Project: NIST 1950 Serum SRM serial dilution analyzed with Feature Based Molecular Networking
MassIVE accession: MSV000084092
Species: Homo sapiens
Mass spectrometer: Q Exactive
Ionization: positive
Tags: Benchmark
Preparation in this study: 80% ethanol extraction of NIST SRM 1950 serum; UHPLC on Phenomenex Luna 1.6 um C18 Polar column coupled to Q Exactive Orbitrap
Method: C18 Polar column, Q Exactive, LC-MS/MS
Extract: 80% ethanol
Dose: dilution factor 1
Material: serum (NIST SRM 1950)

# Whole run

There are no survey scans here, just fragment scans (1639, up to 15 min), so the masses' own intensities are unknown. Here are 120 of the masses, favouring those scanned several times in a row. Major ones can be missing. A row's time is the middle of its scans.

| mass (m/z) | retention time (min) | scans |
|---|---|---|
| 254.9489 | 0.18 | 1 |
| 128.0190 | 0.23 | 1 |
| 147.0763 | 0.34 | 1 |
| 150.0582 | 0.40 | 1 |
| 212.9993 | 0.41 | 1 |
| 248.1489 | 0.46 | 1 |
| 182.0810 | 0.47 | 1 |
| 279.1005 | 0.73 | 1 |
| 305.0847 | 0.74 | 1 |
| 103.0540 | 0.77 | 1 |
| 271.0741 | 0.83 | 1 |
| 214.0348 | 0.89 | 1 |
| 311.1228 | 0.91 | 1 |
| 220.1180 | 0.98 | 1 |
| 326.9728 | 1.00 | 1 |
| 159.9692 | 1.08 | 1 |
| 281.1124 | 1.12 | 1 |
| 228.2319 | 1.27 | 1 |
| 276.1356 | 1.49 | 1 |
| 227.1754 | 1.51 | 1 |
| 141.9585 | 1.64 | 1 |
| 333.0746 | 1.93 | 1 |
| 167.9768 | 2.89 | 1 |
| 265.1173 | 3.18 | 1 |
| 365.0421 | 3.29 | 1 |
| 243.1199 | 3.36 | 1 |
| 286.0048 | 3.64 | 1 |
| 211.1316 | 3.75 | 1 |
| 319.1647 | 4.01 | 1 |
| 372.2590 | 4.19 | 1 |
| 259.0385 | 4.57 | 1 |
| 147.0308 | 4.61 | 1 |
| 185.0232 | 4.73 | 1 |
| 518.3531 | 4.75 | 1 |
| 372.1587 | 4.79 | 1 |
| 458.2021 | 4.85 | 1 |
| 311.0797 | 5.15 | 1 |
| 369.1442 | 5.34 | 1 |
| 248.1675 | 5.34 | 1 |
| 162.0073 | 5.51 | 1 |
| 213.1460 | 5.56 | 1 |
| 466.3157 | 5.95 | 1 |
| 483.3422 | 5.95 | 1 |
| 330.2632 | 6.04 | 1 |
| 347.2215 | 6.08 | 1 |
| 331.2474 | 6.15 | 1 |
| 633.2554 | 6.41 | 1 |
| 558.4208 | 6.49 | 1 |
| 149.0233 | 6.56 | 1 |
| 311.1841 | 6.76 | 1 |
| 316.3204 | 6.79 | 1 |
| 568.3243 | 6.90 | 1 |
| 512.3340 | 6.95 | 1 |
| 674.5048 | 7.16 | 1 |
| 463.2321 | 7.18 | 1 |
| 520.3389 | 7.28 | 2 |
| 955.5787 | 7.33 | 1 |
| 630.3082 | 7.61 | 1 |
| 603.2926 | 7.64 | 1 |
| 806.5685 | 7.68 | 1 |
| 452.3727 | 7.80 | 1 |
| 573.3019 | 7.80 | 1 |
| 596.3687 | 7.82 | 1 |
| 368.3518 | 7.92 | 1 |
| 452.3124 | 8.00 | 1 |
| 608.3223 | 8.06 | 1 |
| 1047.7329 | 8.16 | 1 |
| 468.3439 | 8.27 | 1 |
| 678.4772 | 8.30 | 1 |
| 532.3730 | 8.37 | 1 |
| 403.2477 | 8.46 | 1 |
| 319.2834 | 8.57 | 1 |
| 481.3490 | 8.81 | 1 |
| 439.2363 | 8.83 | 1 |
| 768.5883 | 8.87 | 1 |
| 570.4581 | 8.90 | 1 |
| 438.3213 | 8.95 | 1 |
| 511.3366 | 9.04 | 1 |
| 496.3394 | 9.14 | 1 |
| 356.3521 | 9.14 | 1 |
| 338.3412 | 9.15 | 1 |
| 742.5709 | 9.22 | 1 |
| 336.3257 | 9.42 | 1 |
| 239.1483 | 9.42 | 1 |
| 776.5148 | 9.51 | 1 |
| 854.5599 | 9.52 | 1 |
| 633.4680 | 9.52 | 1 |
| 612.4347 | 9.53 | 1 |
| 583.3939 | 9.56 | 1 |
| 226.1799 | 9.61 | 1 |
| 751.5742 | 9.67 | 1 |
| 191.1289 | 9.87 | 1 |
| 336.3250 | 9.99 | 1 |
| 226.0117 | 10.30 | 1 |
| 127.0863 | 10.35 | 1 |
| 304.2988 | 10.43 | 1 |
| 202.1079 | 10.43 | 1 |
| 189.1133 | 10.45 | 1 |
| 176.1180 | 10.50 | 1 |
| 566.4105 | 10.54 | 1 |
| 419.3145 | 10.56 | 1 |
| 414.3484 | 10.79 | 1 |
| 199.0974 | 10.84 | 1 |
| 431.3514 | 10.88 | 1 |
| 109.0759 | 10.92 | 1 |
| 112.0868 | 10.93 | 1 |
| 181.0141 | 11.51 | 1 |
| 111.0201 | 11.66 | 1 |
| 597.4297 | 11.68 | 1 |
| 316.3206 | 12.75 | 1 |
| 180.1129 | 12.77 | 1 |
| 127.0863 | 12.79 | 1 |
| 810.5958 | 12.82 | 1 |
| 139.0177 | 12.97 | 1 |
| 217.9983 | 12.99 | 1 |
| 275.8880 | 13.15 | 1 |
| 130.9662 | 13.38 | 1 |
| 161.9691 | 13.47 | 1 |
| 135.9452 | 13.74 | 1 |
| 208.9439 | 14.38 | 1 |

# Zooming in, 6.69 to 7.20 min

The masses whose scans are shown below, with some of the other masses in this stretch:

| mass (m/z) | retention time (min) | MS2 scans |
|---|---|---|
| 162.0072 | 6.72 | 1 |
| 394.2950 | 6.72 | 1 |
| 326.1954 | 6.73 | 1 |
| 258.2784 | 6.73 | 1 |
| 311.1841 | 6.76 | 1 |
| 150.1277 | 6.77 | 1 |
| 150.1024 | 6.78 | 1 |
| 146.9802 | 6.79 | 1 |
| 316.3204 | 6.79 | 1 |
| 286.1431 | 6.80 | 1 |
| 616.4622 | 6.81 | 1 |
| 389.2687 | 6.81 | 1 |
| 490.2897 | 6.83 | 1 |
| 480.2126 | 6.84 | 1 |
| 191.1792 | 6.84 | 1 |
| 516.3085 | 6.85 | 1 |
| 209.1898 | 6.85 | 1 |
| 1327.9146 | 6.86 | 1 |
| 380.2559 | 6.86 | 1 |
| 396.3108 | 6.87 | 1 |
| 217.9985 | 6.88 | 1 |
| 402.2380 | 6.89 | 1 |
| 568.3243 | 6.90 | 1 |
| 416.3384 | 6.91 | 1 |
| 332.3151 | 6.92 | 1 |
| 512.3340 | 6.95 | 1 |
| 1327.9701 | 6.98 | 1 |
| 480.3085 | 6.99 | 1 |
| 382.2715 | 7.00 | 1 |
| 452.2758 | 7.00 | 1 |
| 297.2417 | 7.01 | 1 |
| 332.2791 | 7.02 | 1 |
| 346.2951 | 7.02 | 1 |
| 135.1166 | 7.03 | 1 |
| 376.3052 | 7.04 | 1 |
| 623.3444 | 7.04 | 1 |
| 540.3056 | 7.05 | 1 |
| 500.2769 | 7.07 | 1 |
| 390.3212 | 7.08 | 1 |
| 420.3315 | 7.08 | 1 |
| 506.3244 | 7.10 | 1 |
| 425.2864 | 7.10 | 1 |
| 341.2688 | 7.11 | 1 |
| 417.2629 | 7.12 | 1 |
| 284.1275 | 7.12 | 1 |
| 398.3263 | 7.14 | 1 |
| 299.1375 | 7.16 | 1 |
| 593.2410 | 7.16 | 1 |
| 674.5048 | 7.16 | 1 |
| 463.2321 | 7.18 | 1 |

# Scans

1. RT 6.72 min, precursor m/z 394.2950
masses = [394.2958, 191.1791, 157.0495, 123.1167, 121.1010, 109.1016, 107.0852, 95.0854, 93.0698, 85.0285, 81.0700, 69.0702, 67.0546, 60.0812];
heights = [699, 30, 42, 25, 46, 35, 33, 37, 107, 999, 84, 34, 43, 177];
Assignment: The ion is C23H40NO4+. Confidence 1.00. Class: Fatty Acyls.
Peak assignments: m/z 60.0812 C3H10N+; m/z 67.0546 C5H7+; m/z 81.0700 C6H9+; m/z 85.0285 C4H5O2+; m/z 93.0698 C7H9+; m/z 121.1010 C9H13+; m/z 157.0495 C7H9O4+; m/z 394.2958 precursor

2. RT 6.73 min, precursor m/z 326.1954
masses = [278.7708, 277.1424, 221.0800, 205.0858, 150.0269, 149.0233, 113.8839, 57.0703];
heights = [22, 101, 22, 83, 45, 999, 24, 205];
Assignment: Ion C17H28NO5+, likely [M+NH4]+ of C17H24O5; structure open. Confidence 0.83. Class: Benzene and substituted derivatives.
Peak assignments: m/z 57.0703 C4H9+; m/z 149.0233 C8H5O3+; m/z 277.1424 C16H21O4+

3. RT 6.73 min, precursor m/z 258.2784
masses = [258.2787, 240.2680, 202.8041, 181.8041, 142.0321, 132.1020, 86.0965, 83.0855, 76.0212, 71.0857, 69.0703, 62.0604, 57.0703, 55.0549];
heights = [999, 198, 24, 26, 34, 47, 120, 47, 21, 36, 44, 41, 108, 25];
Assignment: The ion is C16H36NO+. Confidence 0.99.
Peak assignments: m/z 55.0549 C4H7+; m/z 57.0703 C4H9+; m/z 62.0604 C2H8NO+ (loss of C14H28); m/z 69.0703 C5H9+; m/z 71.0857 C5H11+ (loss of C11H25NO); m/z 83.0855 C6H11+; m/z 86.0965 C5H12N+ (loss of C11H24O); m/z 240.2680 C16H34N+ (loss of H2O); m/z 258.2787 precursor

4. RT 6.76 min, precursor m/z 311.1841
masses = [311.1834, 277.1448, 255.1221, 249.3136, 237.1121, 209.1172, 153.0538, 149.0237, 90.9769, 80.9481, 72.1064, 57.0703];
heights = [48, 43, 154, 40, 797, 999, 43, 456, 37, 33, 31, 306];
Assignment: Ion C17H27O5+, likely [M+H]+ of C17H26O5; structure open. Confidence 0.79.
Peak assignments: m/z 57.0703 C4H9+; m/z 149.0237 C8H5O3+; m/z 153.0538 C8H9O3+ (loss of C9H18O2); m/z 209.1172 C12H17O3+ (loss of C5H10O2); m/z 237.1121 C13H17O4+ (loss of C4H10O); m/z 255.1221 C13H19O5+ (loss of C4H8); m/z 311.1834 precursor

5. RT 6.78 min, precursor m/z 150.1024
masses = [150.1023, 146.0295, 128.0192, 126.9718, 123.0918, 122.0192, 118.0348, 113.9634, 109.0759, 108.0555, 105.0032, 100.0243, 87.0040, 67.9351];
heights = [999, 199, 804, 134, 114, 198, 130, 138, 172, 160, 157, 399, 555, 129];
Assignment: Best ion formula, uncertain: C8H12N3+. The call may need more than this one scan.

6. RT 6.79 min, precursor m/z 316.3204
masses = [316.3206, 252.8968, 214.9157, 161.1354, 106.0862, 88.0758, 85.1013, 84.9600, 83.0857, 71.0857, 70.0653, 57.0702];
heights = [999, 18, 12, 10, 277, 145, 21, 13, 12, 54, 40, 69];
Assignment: The ion is C19H42NO2+. Confidence 1.00.
Peak assignments: m/z 57.0702 C4H9+; m/z 71.0857 C5H11+; m/z 83.0857 C6H11+; m/z 85.1013 C6H13+; m/z 316.3206 precursor

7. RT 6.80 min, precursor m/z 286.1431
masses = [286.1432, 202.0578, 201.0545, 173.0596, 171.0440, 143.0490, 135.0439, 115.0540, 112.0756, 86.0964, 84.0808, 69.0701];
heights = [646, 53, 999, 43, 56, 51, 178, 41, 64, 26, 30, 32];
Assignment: Level 2: Piperine | C17H19NO3 | [M+H]+ | O=C(C=CC=Cc1ccc2c(c1)OCO2)N1CCCCC1. Belongs to Alkaloids and derivatives.
Peak assignments: m/z 69.0701 C5H9+; m/z 84.0808 C5H10N+ tetrahydropyridinium (piperidine type); m/z 86.0964 C5H12N+ (piece *N1CCCCC1); m/z 112.0756 C6H10NO+ (piece *C(=O)N1CCCCC1); m/z 115.0540 C9H7+ (loss of C8H13NO3); m/z 135.0439 C8H7O2+ (loss of C9H13NO); m/z 143.0490 C10H7O+ (loss of C7H13NO2); m/z 171.0440 C11H7O2+ (loss of C6H13NO); m/z 173.0596 C11H9O2+ (piece *C=CC=Cc1ccc2c(c1)OCO2); m/z 201.0545 C12H9O3+ (piece *C(=O)C=CC=Cc1ccc2c(c1)OCO2); m/z 286.1432 precursor

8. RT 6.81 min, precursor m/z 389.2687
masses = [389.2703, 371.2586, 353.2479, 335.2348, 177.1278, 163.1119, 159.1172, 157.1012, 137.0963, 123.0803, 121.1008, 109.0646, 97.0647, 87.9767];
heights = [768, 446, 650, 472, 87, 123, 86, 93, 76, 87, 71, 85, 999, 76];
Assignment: [M+H]+ of C24H36O4; probably 7alpha-hydroxy-3-oxochol-4-en-24-oate, CC(CCC(=O)O)C1CCC2C3C(O)CC4=CC(=O)CCC4(C)C3CCC12C or a near isomer. Confidence 0.78. Class: Steroids and steroid derivatives.
Peak assignments: m/z 97.0647 C6H9O+; m/z 109.0646 C7H9O+; m/z 121.1008 C9H13+; m/z 123.0803 C8H11O+; m/z 137.0963 C9H13O+; m/z 157.1012 C12H13+; m/z 159.1172 C12H15+; m/z 163.1119 C11H15O+; m/z 177.1278 C12H17O+; m/z 353.2479 C24H33O2+ (loss of 2 H2O); m/z 371.2586 C24H35O3+ (loss of H2O); m/z 389.2703 precursor
Candidates for C24H36O4 [M+H]+, with the chance of each: 7alpha-hydroxy-3-oxochol-4-en-24-oate, CC(CCC(=O)O)C1CCC2C3C(O)CC4=CC(=O)CCC4(C)C3CCC12C 0.42; 6beta-Hydroxy-3-oxochol-4-en-24-oic Acid, CC(CCC(=O)O)C1CCC2C3CC(O)C4=CC(=O)CCC4(C)C3CCC12C 0.05; CC(CCC(=O)O)C1CCC2C3CCC4=CC(=O)CCC4(C)C3(O)CCC12C 0.04; other 0.49

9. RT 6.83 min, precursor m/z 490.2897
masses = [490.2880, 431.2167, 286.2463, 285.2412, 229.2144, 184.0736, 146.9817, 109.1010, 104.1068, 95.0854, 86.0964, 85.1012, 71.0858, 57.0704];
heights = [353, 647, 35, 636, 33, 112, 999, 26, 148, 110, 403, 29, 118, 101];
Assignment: Tentatively the lipid LPC 14:0 (C22H46NO7P, [M+Na]+). Confidence 0.67.
Peak assignments: m/z 57.0704 C4H9+; m/z 71.0858 C5H11+; m/z 86.0964 C5H12N+; m/z 95.0854 C7H11+; m/z 104.1068 C5H14NO+; m/z 146.9817 C2H5NaO4P+; m/z 285.2412 C17H33O3+; m/z 431.2167 C19H37NaO7P+ (loss of C3H9N); m/z 490.2880 precursor

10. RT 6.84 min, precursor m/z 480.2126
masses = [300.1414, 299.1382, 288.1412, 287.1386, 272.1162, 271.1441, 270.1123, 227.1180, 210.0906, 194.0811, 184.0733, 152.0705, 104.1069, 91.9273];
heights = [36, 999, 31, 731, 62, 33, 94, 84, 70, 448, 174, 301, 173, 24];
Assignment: Ion C26H30N3O6+, likely [M+H]+ of C26H29N3O6; structure open. Confidence 0.92. Class: Tetrapyrroles and derivatives.
Peak assignments: m/z 104.1069 C5H14NO+; m/z 152.0705 C8H10NO2+; m/z 194.0811 C10H12NO3+; m/z 210.0906 C14H12NO+; m/z 227.1180 C14H15N2O+; m/z 270.1123 C16H16NO3+; m/z 287.1386 C16H19N2O3+ (loss of C10H11NO3); m/z 299.1382 C17H19N2O3+ (loss of C9H11NO3)
Candidates for C26H29N3O6 [M+H]+, with the chance of each: C=CC1=C(C)C(=Cc2[nH]c(Cc3[nH]c(C=O)c(C)c3CCC(=O)O)c(CCC(=O)O)c2C)NC1=O 0.22; C=CC1=C(C)C(=O)NC1=Cc1[nH]c(Cc2[nH]c(C=O)c(C)c2CCC(=O)O)c(CCC(=O)O)c1C 0.18; other 0.60

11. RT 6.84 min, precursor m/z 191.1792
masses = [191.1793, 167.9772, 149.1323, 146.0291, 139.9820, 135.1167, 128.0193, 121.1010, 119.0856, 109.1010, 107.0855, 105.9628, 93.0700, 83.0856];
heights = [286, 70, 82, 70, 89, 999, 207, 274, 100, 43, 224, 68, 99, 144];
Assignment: The ion is C14H23+. Confidence 1.00.
Peak assignments: m/z 83.0856 C6H11+ (loss of C8H12); m/z 93.0700 C7H9+ (loss of C7H14); m/z 107.0855 C8H11+ (loss of C6H12); m/z 109.1010 C8H13+ (loss of C6H10); m/z 119.0856 C9H11+ (loss of C5H12); m/z 121.1010 C9H13+ (loss of C5H10); m/z 135.1167 C10H15+ (loss of C4H8); m/z 149.1323 C11H17+ (loss of C3H6); m/z 191.1793 precursor
Candidates for C14H24O [M+H-H2O]+, with the chance of each: CC(C)=CC1(O)C2(C)CCC(C2)C1(C)C 0.08; 2-methyl-4-(2,6,6-trimethylcyclohexen-1-yl)but-3-en-2-ol, CC1=C(C=CC(C)(C)O)C(C)(C)CCC1 0.04; 1,2,3,3,5,6-hexamethylbicyclo[2.2.2]oct-5-en-2-ol, CC1=C(C)C2(C)CCC1C(C)(C)C2(C)O 0.03; other 0.85

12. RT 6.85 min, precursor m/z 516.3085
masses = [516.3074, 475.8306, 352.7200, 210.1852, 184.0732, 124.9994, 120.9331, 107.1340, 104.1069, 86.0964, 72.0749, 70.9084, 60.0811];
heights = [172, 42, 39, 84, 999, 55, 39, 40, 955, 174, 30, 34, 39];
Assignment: LPC 18:4, C26H46NO7P, [M+H]+; lysophosphatidylcholine by its class-specific fragments.
Peak assignments: m/z 86.0964 C5H12N+; m/z 104.1069 C5H14NO+; m/z 124.9994 C2H6O4P+; m/z 184.0732 C5H15NO4P+; m/z 210.1852 C13H24NO+; m/z 516.3074 precursor

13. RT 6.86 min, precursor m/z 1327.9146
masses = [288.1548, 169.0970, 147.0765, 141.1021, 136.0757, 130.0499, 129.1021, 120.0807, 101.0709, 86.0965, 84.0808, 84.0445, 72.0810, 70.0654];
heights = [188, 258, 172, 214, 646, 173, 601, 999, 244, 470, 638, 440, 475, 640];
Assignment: By mass alone: 169.0970 C8H13N2O2+, 147.0765 C5H11N2O3+, 141.1021 C7H13N2O+, 136.0757 C8H10NO+, 130.0499 C5H8NO3+, 129.1021 C6H13N2O+, 120.0807 C8H10N+, 101.0709 C4H9N2O+, 86.0965 C5H12N+, 84.0808 C5H10N+, 84.0445 C4H6NO+, 72.0810 C4H10N+, 70.0654 C4H8N+.

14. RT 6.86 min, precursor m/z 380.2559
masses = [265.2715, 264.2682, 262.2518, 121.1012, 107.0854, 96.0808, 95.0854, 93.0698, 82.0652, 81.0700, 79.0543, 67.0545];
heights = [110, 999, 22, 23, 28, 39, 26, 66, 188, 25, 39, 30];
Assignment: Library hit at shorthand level: SPBP 18:1;O2 | C18H38NO5P | [M+H]+. Belongs to sphingoid base phosphate.
Peak assignments: m/z 67.0545 C5H7+; m/z 79.0543 C6H7+; m/z 81.0700 C6H9+; m/z 82.0652 C5H8N+; m/z 93.0698 C7H9+; m/z 95.0854 C7H11+; m/z 96.0808 C6H10N+; m/z 107.0854 C8H11+; m/z 121.1012 C9H13+

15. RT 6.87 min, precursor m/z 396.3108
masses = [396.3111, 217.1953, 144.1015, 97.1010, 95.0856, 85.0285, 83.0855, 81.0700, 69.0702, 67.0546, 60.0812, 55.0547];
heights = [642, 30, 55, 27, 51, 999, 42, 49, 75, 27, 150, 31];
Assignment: The ion is C23H42NO4+. Confidence 1.00. Class: Fatty Acyls.
Peak assignments: m/z 60.0812 C3H10N+; m/z 69.0702 C5H9+; m/z 81.0700 C6H9+; m/z 83.0855 C6H11+; m/z 85.0285 C4H5O2+; m/z 95.0856 C7H11+; m/z 144.1015 C7H14NO2+; m/z 396.3111 precursor

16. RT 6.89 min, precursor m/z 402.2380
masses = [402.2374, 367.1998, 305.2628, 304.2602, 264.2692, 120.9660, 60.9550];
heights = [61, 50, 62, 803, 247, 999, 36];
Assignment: Comes out with scan 14, and together they fit one molecule, C18H38NO5P, as [M+H]+ there and [M+Na]+ here. That would make the ion C18H38NNaO5P+.

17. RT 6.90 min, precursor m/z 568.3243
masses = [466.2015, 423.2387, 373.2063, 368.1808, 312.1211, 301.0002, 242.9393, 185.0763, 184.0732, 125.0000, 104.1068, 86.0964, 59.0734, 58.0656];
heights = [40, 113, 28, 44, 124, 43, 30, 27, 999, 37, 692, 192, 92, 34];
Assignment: Tentatively the lipid PC 18:1;O2 (C26H50NO10P, [M+H]+). Confidence 0.66.
Peak assignments: m/z 86.0964 C5H12N+; m/z 104.1068 C5H14NO+; m/z 184.0732 C5H15NO4P+; m/z 312.1211 C11H23NO7P+; m/z 423.2387 C23H35O7+

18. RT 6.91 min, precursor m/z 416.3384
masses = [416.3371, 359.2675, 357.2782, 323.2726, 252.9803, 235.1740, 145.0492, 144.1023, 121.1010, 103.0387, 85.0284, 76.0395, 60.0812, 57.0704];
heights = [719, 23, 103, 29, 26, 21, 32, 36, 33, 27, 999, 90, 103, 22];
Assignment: acylcarnitine; CAR 16:0;O; C23H45NO5; [M+H]+.
Peak assignments: m/z 60.0812 C3H10N+; m/z 76.0395 C2H6NO2+; m/z 85.0284 C4H5O2+; m/z 416.3371 precursor

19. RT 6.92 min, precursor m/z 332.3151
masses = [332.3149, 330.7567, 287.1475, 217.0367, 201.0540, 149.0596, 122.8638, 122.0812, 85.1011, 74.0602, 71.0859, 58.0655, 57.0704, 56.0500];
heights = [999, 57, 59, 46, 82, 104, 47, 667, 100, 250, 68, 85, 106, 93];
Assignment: The ion is C19H42NO3+. Confidence 0.95. Class: Organonitrogen compounds.
Peak assignments: m/z 56.0500 C3H6N+; m/z 57.0704 C4H9+; m/z 58.0655 C3H8N+; m/z 71.0859 C5H11+; m/z 74.0602 C3H8NO+; m/z 85.1011 C6H13+; m/z 122.0812 C4H12NO3+; m/z 332.3149 precursor
Candidates for C19H42NO3 [M]+, with the chance of each: CCCCCCCCCCCCCCC[N+](O)(CCO)CCO (in silico) 0.15; other 0.85

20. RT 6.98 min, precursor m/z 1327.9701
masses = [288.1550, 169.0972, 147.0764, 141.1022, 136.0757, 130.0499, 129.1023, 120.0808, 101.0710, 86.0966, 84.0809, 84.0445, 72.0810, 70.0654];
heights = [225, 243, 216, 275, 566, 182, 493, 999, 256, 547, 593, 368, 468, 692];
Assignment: By mass alone: 169.0972 C8H13N2O2+, 147.0764 C5H11N2O3+, 141.1022 C7H13N2O+, 136.0757 C8H10NO+, 130.0499 C5H8NO3+, 129.1023 C6H13N2O+, 120.0808 C8H10N+, 101.0710 C4H9N2O+, 86.0966 C5H12N+, 84.0809 C5H10N+, 84.0445 C4H6NO+, 72.0810 C4H10N+, 70.0654 C4H8N+.

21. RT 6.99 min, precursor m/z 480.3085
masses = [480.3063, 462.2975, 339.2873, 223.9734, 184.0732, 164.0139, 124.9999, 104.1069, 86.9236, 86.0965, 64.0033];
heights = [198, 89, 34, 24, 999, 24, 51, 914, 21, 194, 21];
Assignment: LPC 15:1, C23H46NO7P, [M+H]+; lysophosphatidylcholine by its class-specific fragments.
Peak assignments: m/z 86.0965 C5H12N+; m/z 104.1069 C5H14NO+; m/z 124.9999 C2H6O4P+; m/z 184.0732 C5H15NO4P+; m/z 462.2975 C23H45NO6P+ (loss of H2O); m/z 480.3063 precursor

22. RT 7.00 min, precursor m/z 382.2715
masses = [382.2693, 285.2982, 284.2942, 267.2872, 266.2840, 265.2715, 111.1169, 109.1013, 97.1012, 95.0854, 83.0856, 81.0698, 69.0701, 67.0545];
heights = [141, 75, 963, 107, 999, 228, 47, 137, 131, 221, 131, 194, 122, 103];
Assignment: [M+H]+ of C18H40NO5P. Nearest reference: SPBP 18:0;O2; the fit is partial. Belongs to sphingoid base phosphate.
Peak assignments: m/z 81.0698 C6H9+; m/z 95.0854 C7H11+; m/z 111.1169 C8H15+; m/z 284.2942 C18H38NO+ (loss of H3PO4); m/z 382.2693 precursor

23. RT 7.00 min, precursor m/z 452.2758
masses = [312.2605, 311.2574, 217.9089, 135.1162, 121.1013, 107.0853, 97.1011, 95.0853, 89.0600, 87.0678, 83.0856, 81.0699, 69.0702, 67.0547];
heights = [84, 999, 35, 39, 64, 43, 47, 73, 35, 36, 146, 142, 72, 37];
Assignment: [M+H]+ of LPE 16:1, C21H42NO7P (rule-based lipid annotation).
Peak assignments: m/z 69.0702 C5H9+; m/z 81.0699 C6H9+; m/z 83.0856 C6H11+; m/z 95.0853 C7H11+; m/z 97.1011 C7H13+; m/z 107.0853 C8H11+; m/z 121.1013 C9H13+; m/z 311.2574 C19H35O3+ (loss of C2H8NO4P)

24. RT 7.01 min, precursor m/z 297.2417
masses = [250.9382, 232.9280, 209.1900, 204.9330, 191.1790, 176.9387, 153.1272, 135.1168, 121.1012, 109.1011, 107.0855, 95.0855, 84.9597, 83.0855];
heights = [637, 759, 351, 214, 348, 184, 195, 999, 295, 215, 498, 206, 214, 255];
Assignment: Best ion formula, uncertain: C18H33O3+. Confidence 0.65.
Peak assignments: m/z 83.0855 C6H11+; m/z 95.0855 C7H11+; m/z 107.0855 C8H11+ (loss of C10H22O3); m/z 109.1011 C8H13+ (loss of C10H20O3); m/z 121.1012 C9H13+ (loss of C9H20O3); m/z 135.1168 C10H15+ (loss of C8H18O3); m/z 153.1272 C10H17O+ (loss of C8H16O2); m/z 191.1790 C14H23+ (loss of C4H10O3); m/z 209.1900 C14H25O+ (loss of C4H8O2)

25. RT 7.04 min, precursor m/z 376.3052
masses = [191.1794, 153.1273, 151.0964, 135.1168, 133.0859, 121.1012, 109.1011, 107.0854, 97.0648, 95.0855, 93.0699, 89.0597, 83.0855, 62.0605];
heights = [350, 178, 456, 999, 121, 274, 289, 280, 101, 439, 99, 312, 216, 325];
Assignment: The ion is C20H42NO5+. Confidence 0.93.
Peak assignments: m/z 83.0855 C6H11+; m/z 93.0699 C7H9+; m/z 95.0855 C7H11+; m/z 97.0648 C6H9O+; m/z 107.0854 C8H11+; m/z 109.1011 C8H13+; m/z 121.1012 C9H13+; m/z 135.1168 C10H15+; m/z 151.0964 C6H15O4+; m/z 153.1273 C10H17O+; m/z 191.1794 C14H23+

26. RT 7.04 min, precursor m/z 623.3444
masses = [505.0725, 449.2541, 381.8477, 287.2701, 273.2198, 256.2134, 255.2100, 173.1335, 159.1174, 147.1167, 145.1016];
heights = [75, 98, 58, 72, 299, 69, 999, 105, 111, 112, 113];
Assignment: Ion C33H51O11+, likely [M+H]+ of C33H50O11; structure open. Confidence 0.92. Class: Steroids and steroid derivatives.
Peak assignments: m/z 145.1016 C11H13+; m/z 147.1167 C11H15+; m/z 159.1174 C12H15+; m/z 255.2100 C19H27+; m/z 449.2541 C25H37O7+ (loss of C8H14O4)
Candidates for C33H50O11 [M+H]+, with the chance of each: CC1C2C(CC3C4CCC5CC(OC6OC(C(=O)O)C(O)C(O)C6O)CCC5(C)C4CCC32C)OC12CCC(C(=O)O)CO2 (in silico) 0.14; other 0.86

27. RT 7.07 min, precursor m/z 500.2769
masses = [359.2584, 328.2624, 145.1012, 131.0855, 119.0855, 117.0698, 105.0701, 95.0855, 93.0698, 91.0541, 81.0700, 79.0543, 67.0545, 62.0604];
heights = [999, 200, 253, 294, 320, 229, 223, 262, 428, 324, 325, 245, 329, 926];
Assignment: Lipid: LPE 20:5 (C25H42NO7P, [M+H]+).
Peak assignments: m/z 62.0604 C2H8NO+; m/z 67.0545 C5H7+; m/z 79.0543 C6H7+; m/z 81.0700 C6H9+; m/z 91.0541 C7H7+; m/z 93.0698 C7H9+; m/z 95.0855 C7H11+; m/z 105.0701 C8H9+; m/z 117.0698 C9H9+; m/z 119.0855 C9H11+; m/z 131.0855 C10H11+; m/z 145.1012 C11H13+; m/z 328.2624 C22H34NO+ (loss of C3H9O6P); m/z 359.2584 C23H35O3+ (loss of C2H8NO4P)

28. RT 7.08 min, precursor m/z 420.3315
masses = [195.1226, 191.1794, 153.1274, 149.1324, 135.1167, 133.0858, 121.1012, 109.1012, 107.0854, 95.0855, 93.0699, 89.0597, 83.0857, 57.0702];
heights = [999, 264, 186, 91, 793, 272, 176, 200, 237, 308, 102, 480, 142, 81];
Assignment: Ion C22H46NO6+, likely [M+NH4]+ of C22H42O6; structure open. Confidence 0.91.
Peak assignments: m/z 57.0702 C4H9+; m/z 83.0857 C6H11+; m/z 93.0699 C7H9+; m/z 95.0855 C7H11+; m/z 107.0854 C8H11+; m/z 109.1012 C8H13+; m/z 121.1012 C9H13+; m/z 135.1167 C10H15+; m/z 149.1324 C11H17+; m/z 153.1274 C10H17O+; m/z 191.1794 C14H23+; m/z 195.1226 C8H19O5+

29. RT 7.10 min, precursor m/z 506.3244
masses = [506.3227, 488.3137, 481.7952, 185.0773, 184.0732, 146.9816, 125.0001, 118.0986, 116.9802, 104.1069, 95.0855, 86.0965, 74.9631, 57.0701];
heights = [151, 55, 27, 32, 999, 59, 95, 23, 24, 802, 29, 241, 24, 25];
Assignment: Ion C25H49NO7P+, likely [M+H]+ of C25H48NO7P; structure open. Confidence 0.98. Class: Glycerophospholipids.
Peak assignments: m/z 86.0965 C5H12N+; m/z 104.1069 C5H14NO+; m/z 125.0001 C2H6O4P+; m/z 184.0732 C5H15NO4P+; m/z 488.3137 C25H47NO6P+ (loss of H2O); m/z 506.3227 precursor

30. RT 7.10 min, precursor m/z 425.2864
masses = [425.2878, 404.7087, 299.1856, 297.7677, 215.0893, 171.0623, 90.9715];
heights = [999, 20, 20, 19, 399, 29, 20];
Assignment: Appears at about the same time as scan 28, and the two masses fit one molecule, C22H42O6, as [M+NH4]+ there and [M+Na]+ here. That would make the ion C22H42NaO6+.
Peak assignments: m/z 171.0623 C6H12NaO4+; m/z 215.0893 C8H16NaO5+; m/z 299.1856 C16H27O5+; m/z 425.2878 precursor
Candidates for C22H42O6 [M+Na]+, with the chance of each: Span 40, CCCCCCCCCCCCCCCC(=O)OCC(O)C1OCC(O)C1O 0.14; other 0.86

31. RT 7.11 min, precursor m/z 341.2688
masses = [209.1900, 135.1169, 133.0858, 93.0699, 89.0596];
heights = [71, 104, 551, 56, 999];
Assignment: Ion C20H37O4+, likely [M+H]+ of C20H36O4; structure open. Confidence 0.76.
Peak assignments: m/z 93.0699 C7H9+; m/z 135.1169 C10H15+; m/z 209.1900 C14H25O+ (loss of C6H12O3)

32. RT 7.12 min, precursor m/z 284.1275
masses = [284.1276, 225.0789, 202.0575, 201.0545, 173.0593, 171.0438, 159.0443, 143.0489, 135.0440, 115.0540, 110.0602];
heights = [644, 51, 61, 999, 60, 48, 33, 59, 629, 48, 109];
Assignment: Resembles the [M+H]+ spectrum of Piperine (O=C(C=CC=Cc1ccc2c(c1)OCO2)N1CCCCC1, m/z 286.1438); the precursor differs by -H2. So [M+H]+ of C17H17NO3. Probably two fewer hydrogens (one more ring or double bond); the site is not known. The scaffold is a hypothesis.
Peak assignments: m/z 110.0602 C6H8NO+ (loss of C11H10O2); m/z 115.0540 C9H7+ (loss of C8H11NO3); m/z 135.0440 C8H7O2+ (loss of C9H11NO); m/z 143.0489 C10H7O+ (loss of C7H11NO2); m/z 159.0443 C10H7O2+ (loss of C7H11NO); m/z 171.0438 C11H7O2+ (loss of C6H11NO); m/z 173.0593 C11H9O2+ (loss of C6H9NO); m/z 201.0545 C12H9O3+ (loss of C5H9N); m/z 284.1276 precursor

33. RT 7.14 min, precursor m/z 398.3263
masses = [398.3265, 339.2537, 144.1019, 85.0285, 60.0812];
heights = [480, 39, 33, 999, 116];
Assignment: The ion is C23H44NO4+. Confidence 1.00. Class: Fatty Acyls.
Peak assignments: m/z 60.0812 C3H10N+; m/z 85.0285 C4H5O2+; m/z 398.3265 precursor

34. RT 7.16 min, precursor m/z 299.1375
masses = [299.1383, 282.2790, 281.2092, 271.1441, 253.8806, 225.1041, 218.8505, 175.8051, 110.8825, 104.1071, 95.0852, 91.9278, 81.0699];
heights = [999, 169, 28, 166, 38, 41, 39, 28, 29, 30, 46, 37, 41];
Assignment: By mass alone: 104.1071 C5H14NO+, 95.0852 C7H11+, 81.0699 C6H9+.

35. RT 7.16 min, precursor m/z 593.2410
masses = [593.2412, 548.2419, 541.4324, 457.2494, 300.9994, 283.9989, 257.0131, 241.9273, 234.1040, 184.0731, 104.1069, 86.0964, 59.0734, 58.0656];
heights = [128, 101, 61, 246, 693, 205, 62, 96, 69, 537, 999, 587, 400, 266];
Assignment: By mass alone: 104.1069 C5H14NO+, 86.0964 C5H12N+, 58.0656 C3H8N+.

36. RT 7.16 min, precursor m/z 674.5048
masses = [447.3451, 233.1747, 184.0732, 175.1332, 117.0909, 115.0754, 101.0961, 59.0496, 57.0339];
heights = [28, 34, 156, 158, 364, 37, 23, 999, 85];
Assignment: C33H68O12, seen as [M+NH4]+; assigned to PPG (11), CC(O)COC(C)COC(C)COC(C)COC(C)COC(C)COC(C)COC(C)COC(C)COC(C)COC(C)CO. Confidence 0.93. Class: Organooxygen compounds.
Peak assignments: m/z 57.0339 C3H5O+; m/z 59.0496 C3H7O+; m/z 117.0909 C6H13O2+; m/z 175.1332 C9H19O3+
Candidates for C33H68O12 [M+NH4]+, with the chance of each: PPG (11), CC(O)COC(C)COC(C)COC(C)COC(C)COC(C)COC(C)COC(C)COC(C)COC(C)COC(C)CO 0.93; other 0.07

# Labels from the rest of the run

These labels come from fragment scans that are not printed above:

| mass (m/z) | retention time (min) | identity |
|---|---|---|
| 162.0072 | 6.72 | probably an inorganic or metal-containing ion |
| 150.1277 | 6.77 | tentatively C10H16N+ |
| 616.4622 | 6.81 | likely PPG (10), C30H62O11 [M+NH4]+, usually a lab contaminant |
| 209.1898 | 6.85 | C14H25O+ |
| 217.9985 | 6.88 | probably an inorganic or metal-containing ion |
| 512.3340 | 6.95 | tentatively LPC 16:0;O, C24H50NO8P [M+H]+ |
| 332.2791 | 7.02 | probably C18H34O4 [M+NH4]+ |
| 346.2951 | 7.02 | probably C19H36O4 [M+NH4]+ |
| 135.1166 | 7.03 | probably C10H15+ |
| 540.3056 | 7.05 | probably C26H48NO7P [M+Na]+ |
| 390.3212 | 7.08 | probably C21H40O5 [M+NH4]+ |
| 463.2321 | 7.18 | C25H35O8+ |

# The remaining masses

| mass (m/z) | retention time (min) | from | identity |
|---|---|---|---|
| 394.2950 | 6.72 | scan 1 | C23H40NO4+ |
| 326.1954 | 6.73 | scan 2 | probably C17H24O5 [M+NH4]+ |
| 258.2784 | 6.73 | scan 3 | C16H36NO+ |
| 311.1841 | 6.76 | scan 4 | probably C17H26O5 [M+H]+ |
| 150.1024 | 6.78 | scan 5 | tentatively C8H12N3+ |
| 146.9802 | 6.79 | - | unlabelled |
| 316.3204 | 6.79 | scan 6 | C19H42NO2+ |
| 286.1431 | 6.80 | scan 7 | putatively Piperine, C17H19NO3 [M+H]+ |
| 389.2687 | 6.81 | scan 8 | likely 7alpha-hydroxy-3-oxochol-4-en-24-oate or an isomer, C24H36O4 [M+H]+ |
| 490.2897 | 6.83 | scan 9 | tentatively LPC 14:0, C22H46NO7P [M+Na]+ |
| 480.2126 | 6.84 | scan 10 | probably C26H29N3O6 [M+H]+ |
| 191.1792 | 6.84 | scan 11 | C14H23+ |
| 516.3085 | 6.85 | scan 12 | LPC 18:4, C26H46NO7P [M+H]+ |
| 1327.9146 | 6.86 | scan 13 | unlabelled |
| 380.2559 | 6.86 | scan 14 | putatively SPBP 18:1;O2, C18H38NO5P [M+H]+ |
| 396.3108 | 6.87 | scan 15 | C23H42NO4+ |
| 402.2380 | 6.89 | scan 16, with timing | probably [M+Na]+ of the molecule that gives 380.2559 (putatively SPBP 18:1;O2) |
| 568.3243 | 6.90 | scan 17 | tentatively PC 18:1;O2, C26H50NO10P [M+H]+ |
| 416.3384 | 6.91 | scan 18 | CAR 16:0;O, C23H45NO5 [M+H]+ |
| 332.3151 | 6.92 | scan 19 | C19H42NO3+ |
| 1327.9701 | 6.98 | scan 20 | unlabelled |
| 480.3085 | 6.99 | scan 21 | LPC 15:1, C23H46NO7P [M+H]+ |
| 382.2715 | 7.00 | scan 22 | tentatively SPBP 18:0;O2 or an isomer, C18H40NO5P [M+H]+ |
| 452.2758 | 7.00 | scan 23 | LPE 16:1, C21H42NO7P [M+H]+ |
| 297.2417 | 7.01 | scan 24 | tentatively C18H33O3+ |
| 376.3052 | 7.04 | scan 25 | C20H42NO5+ |
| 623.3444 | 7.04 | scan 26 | probably C33H50O11 [M+H]+ |
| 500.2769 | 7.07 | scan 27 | LPE 20:5, C25H42NO7P [M+H]+ |
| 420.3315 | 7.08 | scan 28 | probably C22H42O6 [M+NH4]+ |
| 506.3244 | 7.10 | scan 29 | probably C25H48NO7P [M+H]+ |
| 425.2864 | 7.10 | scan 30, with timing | probably [M+Na]+ of the molecule that gives 420.3315 (C22H42O6) |
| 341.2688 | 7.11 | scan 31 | probably C20H36O4 [M+H]+ |
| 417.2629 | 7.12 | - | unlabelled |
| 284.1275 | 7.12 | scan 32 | probably C17H17NO3 [M+H]+ |
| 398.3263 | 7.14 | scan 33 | C23H44NO4+ |
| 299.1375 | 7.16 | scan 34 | unlabelled |
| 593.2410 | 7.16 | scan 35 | unlabelled |
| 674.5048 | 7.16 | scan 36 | PPG (11), C33H68O12 [M+NH4]+, usually a lab contaminant |

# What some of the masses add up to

- At 6.86 min, 2 masses probably come from one molecule, putatively SPBP 18:1;O2 (C18H38NO5P): 380.2559 [M+H]+ and 402.2380 [M+Na]+.
- At 7.08 min, 2 masses probably come from one molecule, C22H42O6: 420.3315 [M+NH4]+ and 425.2864 [M+Na]+.